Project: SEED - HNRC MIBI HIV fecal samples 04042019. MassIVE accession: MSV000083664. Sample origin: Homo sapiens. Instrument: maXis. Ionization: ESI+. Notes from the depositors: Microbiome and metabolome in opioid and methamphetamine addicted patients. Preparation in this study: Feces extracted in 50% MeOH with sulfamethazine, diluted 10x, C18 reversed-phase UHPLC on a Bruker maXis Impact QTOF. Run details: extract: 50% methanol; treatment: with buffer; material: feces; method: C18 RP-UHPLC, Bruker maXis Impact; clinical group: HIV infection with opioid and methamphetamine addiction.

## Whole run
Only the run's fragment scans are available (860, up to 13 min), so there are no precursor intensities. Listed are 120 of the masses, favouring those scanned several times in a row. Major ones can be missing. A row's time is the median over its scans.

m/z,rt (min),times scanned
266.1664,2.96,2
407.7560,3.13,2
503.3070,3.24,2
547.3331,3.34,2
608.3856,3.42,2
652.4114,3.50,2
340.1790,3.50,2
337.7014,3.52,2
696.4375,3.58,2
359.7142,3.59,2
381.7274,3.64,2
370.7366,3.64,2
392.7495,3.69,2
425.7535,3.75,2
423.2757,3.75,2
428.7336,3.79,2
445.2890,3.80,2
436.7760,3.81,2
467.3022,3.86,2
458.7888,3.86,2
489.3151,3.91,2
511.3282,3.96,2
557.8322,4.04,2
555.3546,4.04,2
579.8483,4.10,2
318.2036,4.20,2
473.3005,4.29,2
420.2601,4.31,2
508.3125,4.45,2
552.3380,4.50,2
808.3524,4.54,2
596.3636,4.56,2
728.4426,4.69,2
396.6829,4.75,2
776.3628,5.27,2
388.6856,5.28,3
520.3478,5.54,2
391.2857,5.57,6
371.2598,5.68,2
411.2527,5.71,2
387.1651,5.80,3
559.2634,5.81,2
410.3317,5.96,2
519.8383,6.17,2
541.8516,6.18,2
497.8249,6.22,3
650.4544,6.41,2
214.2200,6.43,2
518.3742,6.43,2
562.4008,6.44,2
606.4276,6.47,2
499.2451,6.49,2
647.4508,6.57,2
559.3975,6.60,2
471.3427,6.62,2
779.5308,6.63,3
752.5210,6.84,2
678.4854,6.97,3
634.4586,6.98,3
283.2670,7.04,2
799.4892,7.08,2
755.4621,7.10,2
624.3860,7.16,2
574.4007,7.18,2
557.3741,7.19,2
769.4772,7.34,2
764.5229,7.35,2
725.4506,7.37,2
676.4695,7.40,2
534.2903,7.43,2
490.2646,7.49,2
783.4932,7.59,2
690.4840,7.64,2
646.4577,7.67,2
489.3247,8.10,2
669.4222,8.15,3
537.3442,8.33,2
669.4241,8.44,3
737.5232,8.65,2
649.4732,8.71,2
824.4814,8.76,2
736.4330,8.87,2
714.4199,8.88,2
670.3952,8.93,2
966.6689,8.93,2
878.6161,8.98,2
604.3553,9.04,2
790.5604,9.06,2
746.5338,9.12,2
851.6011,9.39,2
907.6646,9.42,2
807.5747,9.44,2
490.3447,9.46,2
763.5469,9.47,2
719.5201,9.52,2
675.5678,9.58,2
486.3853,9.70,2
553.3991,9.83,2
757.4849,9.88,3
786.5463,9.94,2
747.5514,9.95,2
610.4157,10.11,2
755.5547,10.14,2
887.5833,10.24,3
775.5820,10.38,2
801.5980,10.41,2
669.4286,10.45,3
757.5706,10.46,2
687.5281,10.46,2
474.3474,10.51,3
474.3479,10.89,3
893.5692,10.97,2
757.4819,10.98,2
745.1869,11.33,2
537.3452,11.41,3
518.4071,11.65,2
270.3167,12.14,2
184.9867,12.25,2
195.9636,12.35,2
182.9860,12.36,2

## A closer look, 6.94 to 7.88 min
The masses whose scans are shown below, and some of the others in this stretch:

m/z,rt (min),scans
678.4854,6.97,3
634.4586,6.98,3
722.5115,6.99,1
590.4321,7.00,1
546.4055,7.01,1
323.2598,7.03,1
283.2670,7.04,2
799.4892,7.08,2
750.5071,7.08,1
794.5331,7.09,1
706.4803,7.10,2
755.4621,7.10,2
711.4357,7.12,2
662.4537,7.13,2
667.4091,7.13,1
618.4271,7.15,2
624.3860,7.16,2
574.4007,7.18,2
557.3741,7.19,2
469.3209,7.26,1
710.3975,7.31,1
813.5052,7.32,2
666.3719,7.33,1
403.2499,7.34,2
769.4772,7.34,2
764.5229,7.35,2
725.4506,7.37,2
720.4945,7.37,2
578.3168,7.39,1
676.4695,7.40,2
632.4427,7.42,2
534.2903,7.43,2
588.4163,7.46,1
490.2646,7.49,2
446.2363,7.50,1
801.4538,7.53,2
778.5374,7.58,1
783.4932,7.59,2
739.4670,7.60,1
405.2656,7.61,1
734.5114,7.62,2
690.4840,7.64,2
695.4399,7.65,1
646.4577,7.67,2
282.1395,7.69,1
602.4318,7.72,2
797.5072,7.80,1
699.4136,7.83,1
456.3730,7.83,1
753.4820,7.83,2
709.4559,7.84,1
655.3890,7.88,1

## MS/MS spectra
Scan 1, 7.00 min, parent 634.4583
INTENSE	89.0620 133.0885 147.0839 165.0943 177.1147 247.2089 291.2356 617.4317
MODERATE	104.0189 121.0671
Fragment formulas: 291.2356 C19H31O2+, 247.2089 C17H27O+. Formula C33H60O10, ion [M+NH4]+. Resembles Nonoxynol-9 (C(COCCOCCOCCOCCOCCOCCO)OCCOCCOc1ccc(CCCCCCCCC)cc1) but not peak for peak; possibly an isomer.

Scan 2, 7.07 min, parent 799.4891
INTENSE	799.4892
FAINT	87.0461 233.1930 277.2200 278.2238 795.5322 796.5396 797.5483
C40H72NaO14+; most likely C40H72O14 as [M+Na]+. No structure assigned. This ion alone may not settle the call.

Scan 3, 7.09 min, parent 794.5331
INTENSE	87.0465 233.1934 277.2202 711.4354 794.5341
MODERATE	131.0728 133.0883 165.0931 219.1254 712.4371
Appears at about the same time as scan 2, and together they fit one molecule, C40H72O14, as [M+Na]+ there and [M+NH4]+ here. That would make the ion C40H76NO14+.
Chance of each structure for C40H72O14 [M+NH4]+: 28% CCCCCCCCc1ccc(OCCOCCOCCOCCOCCOCCOCCOCCOCCOCCOCCOCCOC(C)=O)cc1; 8% CC(=O)OCCOCCOCCOCCOCCOCCOCCOCCOCCOCCOCCOCCOc1ccc(C(C)(C)CC(C)(C)C)cc1 (in silico); 64% not listed

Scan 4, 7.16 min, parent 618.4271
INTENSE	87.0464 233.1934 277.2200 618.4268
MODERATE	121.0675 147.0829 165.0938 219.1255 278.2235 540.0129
Fragments: 277.2200 C18H29O2+, 233.1934 C16H25O+, 219.1255 C10H19O5+, 165.0938 C10H13O2+, 147.0829 C10H11O+. The ion is C32H60NO10+.

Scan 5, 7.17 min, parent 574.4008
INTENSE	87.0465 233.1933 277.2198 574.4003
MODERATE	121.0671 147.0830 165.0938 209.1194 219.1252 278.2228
C30H56NO9+; most likely C30H52O9 as [M+NH4]+. No structure assigned. A better scan would help confirm this.
Chance of each structure for C30H52O9 [M+NH4]+: 15% CC(=O)OCCOCCOCCOCCOCCOCCOCCOc1ccc(C(C)(C)CC(C)(C)C)cc1 (in silico); 14% CCCCCCCCc1ccc(OCCOCCOCCOCCOCCOCCOCCOC(C)=O)cc1; 4% CCCCCCCCc1ccc(OCCOCCOCCOCCOCCOCCOCCOCC=O)cc1; 67% not listed

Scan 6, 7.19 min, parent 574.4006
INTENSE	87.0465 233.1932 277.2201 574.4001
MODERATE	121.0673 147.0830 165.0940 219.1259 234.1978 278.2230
The ion is C30H56NO9+. A better scan would help confirm this.

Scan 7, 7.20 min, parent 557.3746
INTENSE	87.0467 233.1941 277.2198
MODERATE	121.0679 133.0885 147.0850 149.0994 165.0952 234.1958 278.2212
Appears at about the same time as scan 5, and the two masses fit one molecule, C30H52O9, as [M+NH4]+ there and [M+H]+ here. The ion is then C30H53O9+.

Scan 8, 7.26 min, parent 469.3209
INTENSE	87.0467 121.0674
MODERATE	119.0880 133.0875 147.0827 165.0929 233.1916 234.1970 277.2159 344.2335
Best ion formula, uncertain: C26H45O7+. This ion alone may not settle the call. Some main peaks are unassigned, so the spectrum may be mixed.

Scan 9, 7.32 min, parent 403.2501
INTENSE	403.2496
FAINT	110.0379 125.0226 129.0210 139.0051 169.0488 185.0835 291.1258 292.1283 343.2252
Best ion formula, uncertain: C22H36NaO5+. A better scan would help confirm this.

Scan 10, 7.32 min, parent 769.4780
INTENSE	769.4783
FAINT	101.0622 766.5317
The ion is C39H70NaO13+. This ion alone may not settle the call.

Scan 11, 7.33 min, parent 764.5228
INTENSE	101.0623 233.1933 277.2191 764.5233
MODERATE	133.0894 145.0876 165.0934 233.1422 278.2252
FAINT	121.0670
Fragment formulas: 277.2191 C18H29O2+, 233.1933 C16H25O+, 165.0934 C10H13O2+. C39H74NO13+; most likely C39H70O13 as [M+NH4]+. No structure assigned.

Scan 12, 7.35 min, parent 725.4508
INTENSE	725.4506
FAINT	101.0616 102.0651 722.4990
C37H66NaO12+; most likely C37H66O12 as [M+Na]+. No structure assigned. This ion alone may not settle the call.

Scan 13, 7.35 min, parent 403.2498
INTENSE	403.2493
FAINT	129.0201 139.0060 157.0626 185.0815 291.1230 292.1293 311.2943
Assigned ions: 291.1230 C14H20NaO5+, 157.0626 C9H10NaO+, 129.0201 C5H5O4+. Best ion formula, uncertain: C22H36NaO5+.
Chance of each structure for C22H36O5 [M+Na]+: 21% dioctyl furan-2,5-dicarboxylate, CCCCCCCCOC(=O)c1ccc(C(=O)OCCCCCCCC)o1; 10% bis(2-ethylhexyl) furan-2,5-dicarboxylate, CCCCC(CC)COC(=O)c1ccc(C(=O)OCC(CC)CCCC)o1; 6% bis(2-ethylhexyl) furan-2,4-dicarboxylate, CCCCC(CC)COC(=O)c1coc(C(=O)OCC(CC)CCCC)c1; 5% bis(2-ethylhexyl) furan-3,4-dicarboxylate, CCCCC(CC)COC(=O)c1cocc1C(=O)OCC(CC)CCCC; 4% dioctyl furan-3,4-dicarboxylate, CCCCCCCCOC(=O)c1cocc1C(=O)OCCCCCCCC; 54% not listed

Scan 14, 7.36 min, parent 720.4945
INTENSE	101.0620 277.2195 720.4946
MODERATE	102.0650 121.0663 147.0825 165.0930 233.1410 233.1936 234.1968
Comes out with scan 12, and the two masses fit one molecule, C37H66O12, as [M+Na]+ there and [M+NH4]+ here. That would make the ion C37H70NO12+.
Chance of each structure for C37H66O12 [M+NH4]+: 13% CCCCCCCCc1ccc(OCCOCCOCCOCCOCCOCCOCCOCCOCCOCCOC(=O)CC)cc1 (in silico); 5% CCC(=O)OCCOCCOCCOCCOCCOCCOCCOCCOCCOCCOc1ccc(C(C)(C)CC(C)(C)C)cc1 (in silico); 4% CCCCCCCCc1ccc(OCCOCCOCCOCCOCCOCCOCCOCCOCCOCCC(=O)OCC)cc1; 78% not listed

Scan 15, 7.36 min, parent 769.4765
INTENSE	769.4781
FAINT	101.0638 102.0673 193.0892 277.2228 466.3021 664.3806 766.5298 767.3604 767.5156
Appears at about the same time as scan 11, and together they fit one molecule, C39H70O13, as [M+NH4]+ there and [M+Na]+ here. That would make the ion C39H70NaO13+.

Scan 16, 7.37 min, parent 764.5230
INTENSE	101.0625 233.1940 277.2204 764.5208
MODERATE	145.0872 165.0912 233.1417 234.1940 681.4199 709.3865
Peaks explained: 277.2204 C18H29O2+, 233.1417 C11H21O5+. C39H74NO13+; most likely C39H70O13 as [M+NH4]+. No structure assigned. Some main peaks are unassigned, so the spectrum may be mixed.

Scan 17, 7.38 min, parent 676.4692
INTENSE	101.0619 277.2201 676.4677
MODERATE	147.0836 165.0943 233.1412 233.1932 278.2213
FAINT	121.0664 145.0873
Assigned ions: 277.2201 C18H29O2+, 233.1932 C16H25O+, 101.0619 C5H9O2+. C35H66NO11+; most likely C35H62O11 as [M+NH4]+. No structure assigned. Likely class: Benzene and substituted derivatives.
Chance of each structure for C35H62O11 [M+NH4]+: 11% CCC(=O)OCCOCCOCCOCCOCCOCCOCCOCCOCCOc1ccc(C(C)(C)CC(C)(C)C)cc1 (in silico); 89% not listed

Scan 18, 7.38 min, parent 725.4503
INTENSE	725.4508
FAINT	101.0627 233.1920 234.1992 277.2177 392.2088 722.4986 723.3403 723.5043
The ion is C37H66NaO12+. This ion alone may not settle the call.

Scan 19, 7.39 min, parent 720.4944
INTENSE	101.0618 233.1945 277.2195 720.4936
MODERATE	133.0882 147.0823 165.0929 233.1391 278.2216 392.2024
Comes out with scan 12, and the two masses fit one molecule, C37H66O12, as [M+Na]+ there and [M+NH4]+ here. The ion is then C37H70NO12+.
Chance of each structure for C37H66O12 [M+NH4]+: 15% CCCCCCCCc1ccc(OCCOCCOCCOCCOCCOCCOCCOCCOCCOCCOC(=O)CC)cc1 (in silico); 5% CCC(=O)OCCOCCOCCOCCOCCOCCOCCOCCOCCOCCOc1ccc(C(C)(C)CC(C)(C)C)cc1 (in silico); 5% CCCCCCCCc1ccc(OCCOCCOCCOCCOCCOCCOCCOCCOCCOCCC(=O)OCC)cc1; 75% not listed

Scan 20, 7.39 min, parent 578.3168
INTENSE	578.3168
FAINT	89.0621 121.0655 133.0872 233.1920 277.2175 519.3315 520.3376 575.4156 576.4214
Best ion formula, uncertain: C29H49NNaO7S+. This ion alone may not settle the call.

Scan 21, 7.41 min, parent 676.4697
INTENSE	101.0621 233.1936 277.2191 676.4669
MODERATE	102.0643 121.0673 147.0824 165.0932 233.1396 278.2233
Peaks explained: 277.2191 C18H29O2+, 233.1936 C16H25O+, 165.0932 C10H13O2+. C35H66NO11+; most likely C35H62O11 as [M+NH4]+. No structure assigned. Some main peaks are unassigned, so the spectrum may be mixed.

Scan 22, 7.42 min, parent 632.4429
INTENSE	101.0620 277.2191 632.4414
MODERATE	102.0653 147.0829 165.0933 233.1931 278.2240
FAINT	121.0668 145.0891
Assigned product ions: 277.2191 C18H29O2+, 233.1931 C16H25O+, 101.0620 C5H9O2+. C33H62NO10+; most likely C33H58O10 as [M+NH4]+. No structure assigned.
Chance of each structure for C33H58O10 [M+NH4]+: 8% CCC(=O)OCCOCCOCCOCCOCCOCCOCCOCCOc1ccc(C(C)(C)CC(C)(C)C)cc1 (in silico); 3% CCCCCCCCc1ccc(OCCOCCOCCOCCOCCOCCOCCOCCC(=O)OCC)cc1; 89% not listed

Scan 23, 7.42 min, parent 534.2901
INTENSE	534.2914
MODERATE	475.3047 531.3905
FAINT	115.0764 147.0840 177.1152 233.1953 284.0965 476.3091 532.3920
Best ion formula, uncertain: C27H45NNaO6S+. A better scan would help confirm this.

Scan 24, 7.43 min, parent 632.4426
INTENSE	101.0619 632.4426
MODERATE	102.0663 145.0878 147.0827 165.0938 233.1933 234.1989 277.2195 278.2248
Fragments: 277.2195 C18H29O2+, 233.1933 C16H25O+, 165.0938 C10H13O2+, 101.0619 C5H9O2+. C33H62NO10+; most likely C33H58O10 as [M+NH4]+. No structure assigned.
Chance of each structure for C33H58O10 [M+NH4]+: 8% CCC(=O)OCCOCCOCCOCCOCCOCCOCCOCCOc1ccc(C(C)(C)CC(C)(C)C)cc1 (in silico); 3% CCCCCCCCc1ccc(OCCOCCOCCOCCOCCOCCOCCOCCC(=O)OCC)cc1; 89% not listed

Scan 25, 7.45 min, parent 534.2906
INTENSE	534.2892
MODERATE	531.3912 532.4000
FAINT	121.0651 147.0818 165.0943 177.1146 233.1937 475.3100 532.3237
Best ion formula, uncertain: C27H45NNaO6S+. A better scan would help confirm this.

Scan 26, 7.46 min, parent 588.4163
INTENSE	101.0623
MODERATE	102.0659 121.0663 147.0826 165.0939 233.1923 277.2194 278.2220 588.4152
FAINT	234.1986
Fragment formulas: 277.2194 C18H29O2+, 233.1923 C16H25O+. C31H58NO9+; most likely C31H54O9 as [M+NH4]+. No structure assigned. Some main peaks are unassigned, so the spectrum may be mixed.

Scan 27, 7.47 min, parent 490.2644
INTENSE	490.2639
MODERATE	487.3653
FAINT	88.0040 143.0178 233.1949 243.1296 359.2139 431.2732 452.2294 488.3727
Best ion formula, uncertain: C25H41NNaO5S+. This ion alone may not settle the call.

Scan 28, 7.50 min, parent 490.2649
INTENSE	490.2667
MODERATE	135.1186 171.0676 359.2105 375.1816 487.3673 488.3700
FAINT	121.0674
Best ion formula, uncertain: C25H41NNaO5S+. This ion alone may not settle the call.

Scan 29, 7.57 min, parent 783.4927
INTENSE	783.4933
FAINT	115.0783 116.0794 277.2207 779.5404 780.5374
The ion is C40H72NaO13+. This ion alone may not settle the call.

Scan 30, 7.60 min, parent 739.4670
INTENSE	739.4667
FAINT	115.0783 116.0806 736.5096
The ion is C38H68NaO12+. This ion alone may not settle the call.

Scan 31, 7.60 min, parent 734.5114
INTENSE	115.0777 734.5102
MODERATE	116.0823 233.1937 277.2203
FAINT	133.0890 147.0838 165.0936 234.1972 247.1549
Assigned product ions: 277.2203 C18H29O2+, 115.0777 C6H11O2+. [M+NH4]+ of C38H68O12; best candidate, uncertain: CCCCCCCCc1ccc(OCCOCCOCCOCCOCCOCCOCCOCCOCCOCCOC(=O)CCC)cc1.
Chance of each structure: 61% CCCCCCCCc1ccc(OCCOCCOCCOCCOCCOCCOCCOCCOCCOCCOC(=O)CCC)cc1 as [M+NH4]+; 5% C=COCCOCCOCCOCCOCCOCCOCCOCCOCCOCCOCCOc1ccc(CCCCCCCC)cc1 as [M+NH4]+; 4% CCCCCCCCc1ccc(OCCOCCOCCOCCOCCOCCOCCOCCOCCOCCOCCOCCN)cc1 as [M+H]+; 3% CCCC(=O)OCCOCCOCCOCCOCCOCCOCCOCCOCCOCCOc1ccc(C(C)(C)CC(C)(C)C)cc1 as [M+NH4]+ (in silico); 27% not listed

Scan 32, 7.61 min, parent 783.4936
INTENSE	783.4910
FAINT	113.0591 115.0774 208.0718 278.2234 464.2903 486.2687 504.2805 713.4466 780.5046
C40H72NaO13+; most likely C40H72O13 as [M+Na]+. No structure assigned. This ion alone may not settle the call.

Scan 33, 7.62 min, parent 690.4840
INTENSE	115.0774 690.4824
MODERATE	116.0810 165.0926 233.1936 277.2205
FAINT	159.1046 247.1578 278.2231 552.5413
Peaks explained: 277.2205 C18H29O2+, 115.0774 C6H11O2+. [M+NH4]+ of C36H64O11; best candidate, uncertain: CCCCCCCCc1ccc(OCCOCCOCCOCCOCCOCCOCCOCCOCCOC(=O)CCC)cc1.
Chance of each structure: 62% CCCCCCCCc1ccc(OCCOCCOCCOCCOCCOCCOCCOCCOCCOC(=O)CCC)cc1 as [M+NH4]+; 6% C=COCCOCCOCCOCCOCCOCCOCCOCCOCCOCCOc1ccc(CCCCCCCC)cc1 as [M+NH4]+; 5% CCCCCCCCc1ccc(OCCOCCOCCOCCOCCOCCOCCOCCOCCOCCOCCN)cc1 as [M+H]+; 27% not listed

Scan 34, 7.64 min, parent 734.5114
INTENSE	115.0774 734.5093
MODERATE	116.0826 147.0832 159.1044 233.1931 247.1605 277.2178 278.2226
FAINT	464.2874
[M+NH4]+ of C38H68O12; best candidate, uncertain: CCCCCCCCc1ccc(OCCOCCOCCOCCOCCOCCOCCOCCOCCOCCOC(=O)CCC)cc1.
Chance of each structure: 60% CCCCCCCCc1ccc(OCCOCCOCCOCCOCCOCCOCCOCCOCCOCCOC(=O)CCC)cc1 as [M+NH4]+; 5% C=COCCOCCOCCOCCOCCOCCOCCOCCOCCOCCOCCOc1ccc(CCCCCCCC)cc1 as [M+NH4]+; 4% CCCCCCCCc1ccc(OCCOCCOCCOCCOCCOCCOCCOCCOCCOCCOCCOCCN)cc1 as [M+H]+; 3% CCCC(=O)OCCOCCOCCOCCOCCOCCOCCOCCOCCOCCOc1ccc(C(C)(C)CC(C)(C)C)cc1 as [M+NH4]+ (in silico); 28% not listed

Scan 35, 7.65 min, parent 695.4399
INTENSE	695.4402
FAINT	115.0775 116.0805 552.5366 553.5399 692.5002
Comes out with scan 33, and together they fit one molecule, C36H64O11, as [M+NH4]+ there and [M+Na]+ here. So this ion is probably C36H64NaO11+.

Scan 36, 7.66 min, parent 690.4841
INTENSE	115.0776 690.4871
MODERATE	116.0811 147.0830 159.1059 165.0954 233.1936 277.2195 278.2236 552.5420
Fragment formulas: 277.2195 C18H29O2+, 233.1936 C16H25O+, 115.0776 C6H11O2+. [M+NH4]+ of C36H64O11; best candidate, uncertain: CCCCCCCCc1ccc(OCCOCCOCCOCCOCCOCCOCCOCCOCCOC(=O)CCC)cc1.
Chance of each structure: 61% CCCCCCCCc1ccc(OCCOCCOCCOCCOCCOCCOCCOCCOCCOC(=O)CCC)cc1 as [M+NH4]+; 6% C=COCCOCCOCCOCCOCCOCCOCCOCCOCCOCCOc1ccc(CCCCCCCC)cc1 as [M+NH4]+; 5% CCCCCCCCc1ccc(OCCOCCOCCOCCOCCOCCOCCOCCOCCOCCOCCN)cc1 as [M+H]+; 28% not listed

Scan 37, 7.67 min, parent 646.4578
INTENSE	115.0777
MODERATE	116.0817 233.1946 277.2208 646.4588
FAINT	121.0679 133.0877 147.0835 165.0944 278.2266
[M+NH4]+ of C34H60O10; best candidate, uncertain: CCCCCCCCc1ccc(OCCOCCOCCOCCOCCOCCOCCOCCOC(=O)CCC)cc1. A better scan would help confirm this.
Chance of each structure: 64% CCCCCCCCc1ccc(OCCOCCOCCOCCOCCOCCOCCOCCOC(=O)CCC)cc1 as [M+NH4]+; 4% CCCCCCCCc1ccc(OCCOCCOCCOCCOCCOCCOCCOCCOCCOCCN)cc1 as [M+H]+; 4% C=COCCOCCOCCOCCOCCOCCOCCOCCOCCOc1ccc(CCCCCCCC)cc1 as [M+NH4]+; 28% not listed

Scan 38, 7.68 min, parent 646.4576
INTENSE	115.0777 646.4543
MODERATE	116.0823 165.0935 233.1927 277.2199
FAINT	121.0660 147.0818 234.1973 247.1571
Assigned ions: 277.2199 C18H29O2+, 115.0777 C6H11O2+. [M+NH4]+ of C34H60O10; best candidate, uncertain: CCCCCCCCc1ccc(OCCOCCOCCOCCOCCOCCOCCOCCOC(=O)CCC)cc1.
Chance of each structure: 69% CCCCCCCCc1ccc(OCCOCCOCCOCCOCCOCCOCCOCCOC(=O)CCC)cc1 as [M+NH4]+; 5% CCCCCCCCc1ccc(OCCOCCOCCOCCOCCOCCOCCOCCOCCOCCN)cc1 as [M+H]+; 5% C=COCCOCCOCCOCCOCCOCCOCCOCCOCCOc1ccc(CCCCCCCC)cc1 as [M+NH4]+; 21% not listed

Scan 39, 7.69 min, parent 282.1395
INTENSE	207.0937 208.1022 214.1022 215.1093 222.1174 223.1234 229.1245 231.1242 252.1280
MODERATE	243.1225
Neutral losses: C2H4O2 to 222.1174.

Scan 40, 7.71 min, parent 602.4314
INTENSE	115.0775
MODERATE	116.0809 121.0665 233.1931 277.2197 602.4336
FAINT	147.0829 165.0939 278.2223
Assigned product ions: 277.2197 C18H29O2+, 233.1931 C16H25O+, 121.0665 C8H9O+, 115.0775 C6H11O2+. [M+NH4]+ of C32H56O9; best candidate, uncertain: CCCCCCCCc1ccc(OCCOCCOCCOCCOCCOCCOCCOC(=O)CCC)cc1.
Chance of each structure for C32H56O9 [M+NH4]+: 61% CCCCCCCCc1ccc(OCCOCCOCCOCCOCCOCCOCCOC(=O)CCC)cc1; 4% C=COCCOCCOCCOCCOCCOCCOCCOCCOc1ccc(CCCCCCCC)cc1; 35% not listed

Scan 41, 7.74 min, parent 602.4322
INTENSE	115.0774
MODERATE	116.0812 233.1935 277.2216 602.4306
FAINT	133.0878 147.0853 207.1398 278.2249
Peaks explained: 233.1935 C16H25O+, 115.0774 C6H11O2+. [M+NH4]+ of C32H56O9; best candidate, uncertain: CCCCCCCCc1ccc(OCCOCCOCCOCCOCCOCCOCCOC(=O)CCC)cc1.
Chance of each structure for C32H56O9 [M+NH4]+: 61% CCCCCCCCc1ccc(OCCOCCOCCOCCOCCOCCOCCOC(=O)CCC)cc1; 4% C=COCCOCCOCCOCCOCCOCCOCCOCCOc1ccc(CCCCCCCC)cc1; 35% not listed

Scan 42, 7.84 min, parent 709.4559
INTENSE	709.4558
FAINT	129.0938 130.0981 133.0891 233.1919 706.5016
The ion is C37H66NaO11+. This ion alone may not settle the call.

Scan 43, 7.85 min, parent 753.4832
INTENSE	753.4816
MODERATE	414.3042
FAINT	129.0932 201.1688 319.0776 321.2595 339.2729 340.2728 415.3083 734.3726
Best ion formula, uncertain: C39H70NaO12+. This ion alone may not settle the call.

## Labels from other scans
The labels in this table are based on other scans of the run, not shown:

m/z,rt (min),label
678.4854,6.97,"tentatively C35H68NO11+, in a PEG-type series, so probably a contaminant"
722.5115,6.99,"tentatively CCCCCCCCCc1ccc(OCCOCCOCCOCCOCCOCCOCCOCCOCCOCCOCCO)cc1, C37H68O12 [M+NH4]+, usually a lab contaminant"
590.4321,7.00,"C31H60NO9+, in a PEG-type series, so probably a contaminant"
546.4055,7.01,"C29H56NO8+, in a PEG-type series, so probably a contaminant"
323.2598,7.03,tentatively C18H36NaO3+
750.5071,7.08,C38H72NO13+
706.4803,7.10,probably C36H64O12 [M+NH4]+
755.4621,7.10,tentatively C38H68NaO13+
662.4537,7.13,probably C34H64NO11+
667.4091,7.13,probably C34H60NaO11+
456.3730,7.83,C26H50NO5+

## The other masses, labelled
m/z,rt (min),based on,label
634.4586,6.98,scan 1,"tentatively Nonoxynol-9 or an isomer, C33H60O10 [M+NH4]+, usually a lab contaminant"
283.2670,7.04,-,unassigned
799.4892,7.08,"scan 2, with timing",probably [M+Na]+ of the molecule that gives 794.5331 (C40H72O14)
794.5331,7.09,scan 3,probably C40H72O14 [M+NH4]+
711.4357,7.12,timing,probably [M+Na]+ of the molecule that gives 706.4803 (C36H64O12)
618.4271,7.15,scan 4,probably C32H60NO10+
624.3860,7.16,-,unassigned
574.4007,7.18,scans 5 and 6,probably C30H52O9 [M+NH4]+
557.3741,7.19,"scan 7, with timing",probably [M+H]+ of the molecule that gives 574.4007 (C30H52O9)
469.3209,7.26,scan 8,tentatively C26H45O7+ (the spectrum may be mixed)
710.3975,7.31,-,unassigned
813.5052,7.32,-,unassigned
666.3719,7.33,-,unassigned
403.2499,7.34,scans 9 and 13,tentatively C22H36NaO5+
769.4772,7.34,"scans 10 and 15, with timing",probably [M+Na]+ of the molecule that gives 764.5229 (C39H70O13)
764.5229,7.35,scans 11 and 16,probably C39H70O13 [M+NH4]+
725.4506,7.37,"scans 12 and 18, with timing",probably [M+Na]+ of the molecule that gives 720.4945 (C37H66O12)
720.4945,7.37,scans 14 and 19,probably C37H66O12 [M+NH4]+
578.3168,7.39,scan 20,tentatively C29H49NNaO7S+
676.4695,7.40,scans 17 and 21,probably C35H62O11 [M+NH4]+
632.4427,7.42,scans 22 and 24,probably C33H58O10 [M+NH4]+
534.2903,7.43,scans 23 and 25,tentatively C27H45NNaO6S+
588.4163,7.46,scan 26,probably C31H54O9 [M+NH4]+ (the spectrum may be mixed)
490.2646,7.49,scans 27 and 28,tentatively C25H41NNaO5S+
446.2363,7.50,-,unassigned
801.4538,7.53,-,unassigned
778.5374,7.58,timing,probably [M+NH4]+ of the molecule that gives 783.4932 (C40H72O13)
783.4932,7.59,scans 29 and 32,probably C40H72O13 [M+Na]+
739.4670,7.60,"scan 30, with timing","probably [M+Na]+ of the molecule that gives 734.5114 (C38H68O12), usually a lab contaminant"
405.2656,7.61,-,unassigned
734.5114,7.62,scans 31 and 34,"tentatively CCCCCCCCc1ccc(OCCOCCOCCOCCOCCOCCOCCOCCOCCOCCOC(=O)CCC)cc1, C38H68O12 [M+NH4]+, usually a lab contaminant"
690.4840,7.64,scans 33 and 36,"tentatively CCCCCCCCc1ccc(OCCOCCOCCOCCOCCOCCOCCOCCOCCOC(=O)CCC)cc1, C36H64O11 [M+NH4]+, usually a lab contaminant"
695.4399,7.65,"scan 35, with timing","probably [M+Na]+ of the molecule that gives 690.4840 (C36H64O11), usually a lab contaminant"
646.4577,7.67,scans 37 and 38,"tentatively CCCCCCCCc1ccc(OCCOCCOCCOCCOCCOCCOCCOCCOC(=O)CCC)cc1, C34H60O10 [M+NH4]+, usually a lab contaminant"
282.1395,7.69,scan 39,unassigned
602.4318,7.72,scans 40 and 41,"tentatively CCCCCCCCc1ccc(OCCOCCOCCOCCOCCOCCOCCOC(=O)CCC)cc1, C32H56O9 [M+NH4]+, usually a lab contaminant"
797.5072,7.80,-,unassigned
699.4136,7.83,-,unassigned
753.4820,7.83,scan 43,tentatively C39H70NaO12+
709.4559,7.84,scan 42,probably C37H66NaO11+
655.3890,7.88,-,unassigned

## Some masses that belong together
- At 7.09 min, 2 masses probably come from one molecule, C40H72O14: 794.5331 [M+NH4]+ and 799.4892 [M+Na]+.
- At 7.10 min, 2 masses probably come from one molecule, C36H64O12: 706.4803 [M+NH4]+ and 711.4357 [M+Na]+.
- At 7.18 min, 2 masses probably come from one molecule, C30H52O9: 574.4007 [M+NH4]+ and 557.3741 [M+H]+.
- At 7.35 min, 2 masses probably come from one molecule, C39H70O13: 764.5229 [M+NH4]+ and 769.4772 [M+Na]+.
- At 7.37 min, 2 masses probably come from one molecule, C37H66O12: 720.4945 [M+NH4]+ and 725.4506 [M+Na]+.
- At 7.59 min, 2 masses probably come from one molecule, C40H72O13: 783.4932 [M+Na]+ and 778.5374 [M+NH4]+.
- At 7.62 min, 2 masses probably come from one molecule, tentatively CCCCCCCCc1ccc(OCCOCCOCCOCCOCCOCCOCCOCCOCCOCCOC(=O)CCC)cc1 (C38H68O12), usually a lab contaminant: 734.5114 [M+NH4]+ and 739.4670 [M+Na]+.
- At 7.64 min, 2 masses probably come from one molecule, tentatively CCCCCCCCc1ccc(OCCOCCOCCOCCOCCOCCOCCOCCOCCOC(=O)CCC)cc1 (C36H64O11), usually a lab contaminant: 690.4840 [M+NH4]+ and 695.4399 [M+Na]+.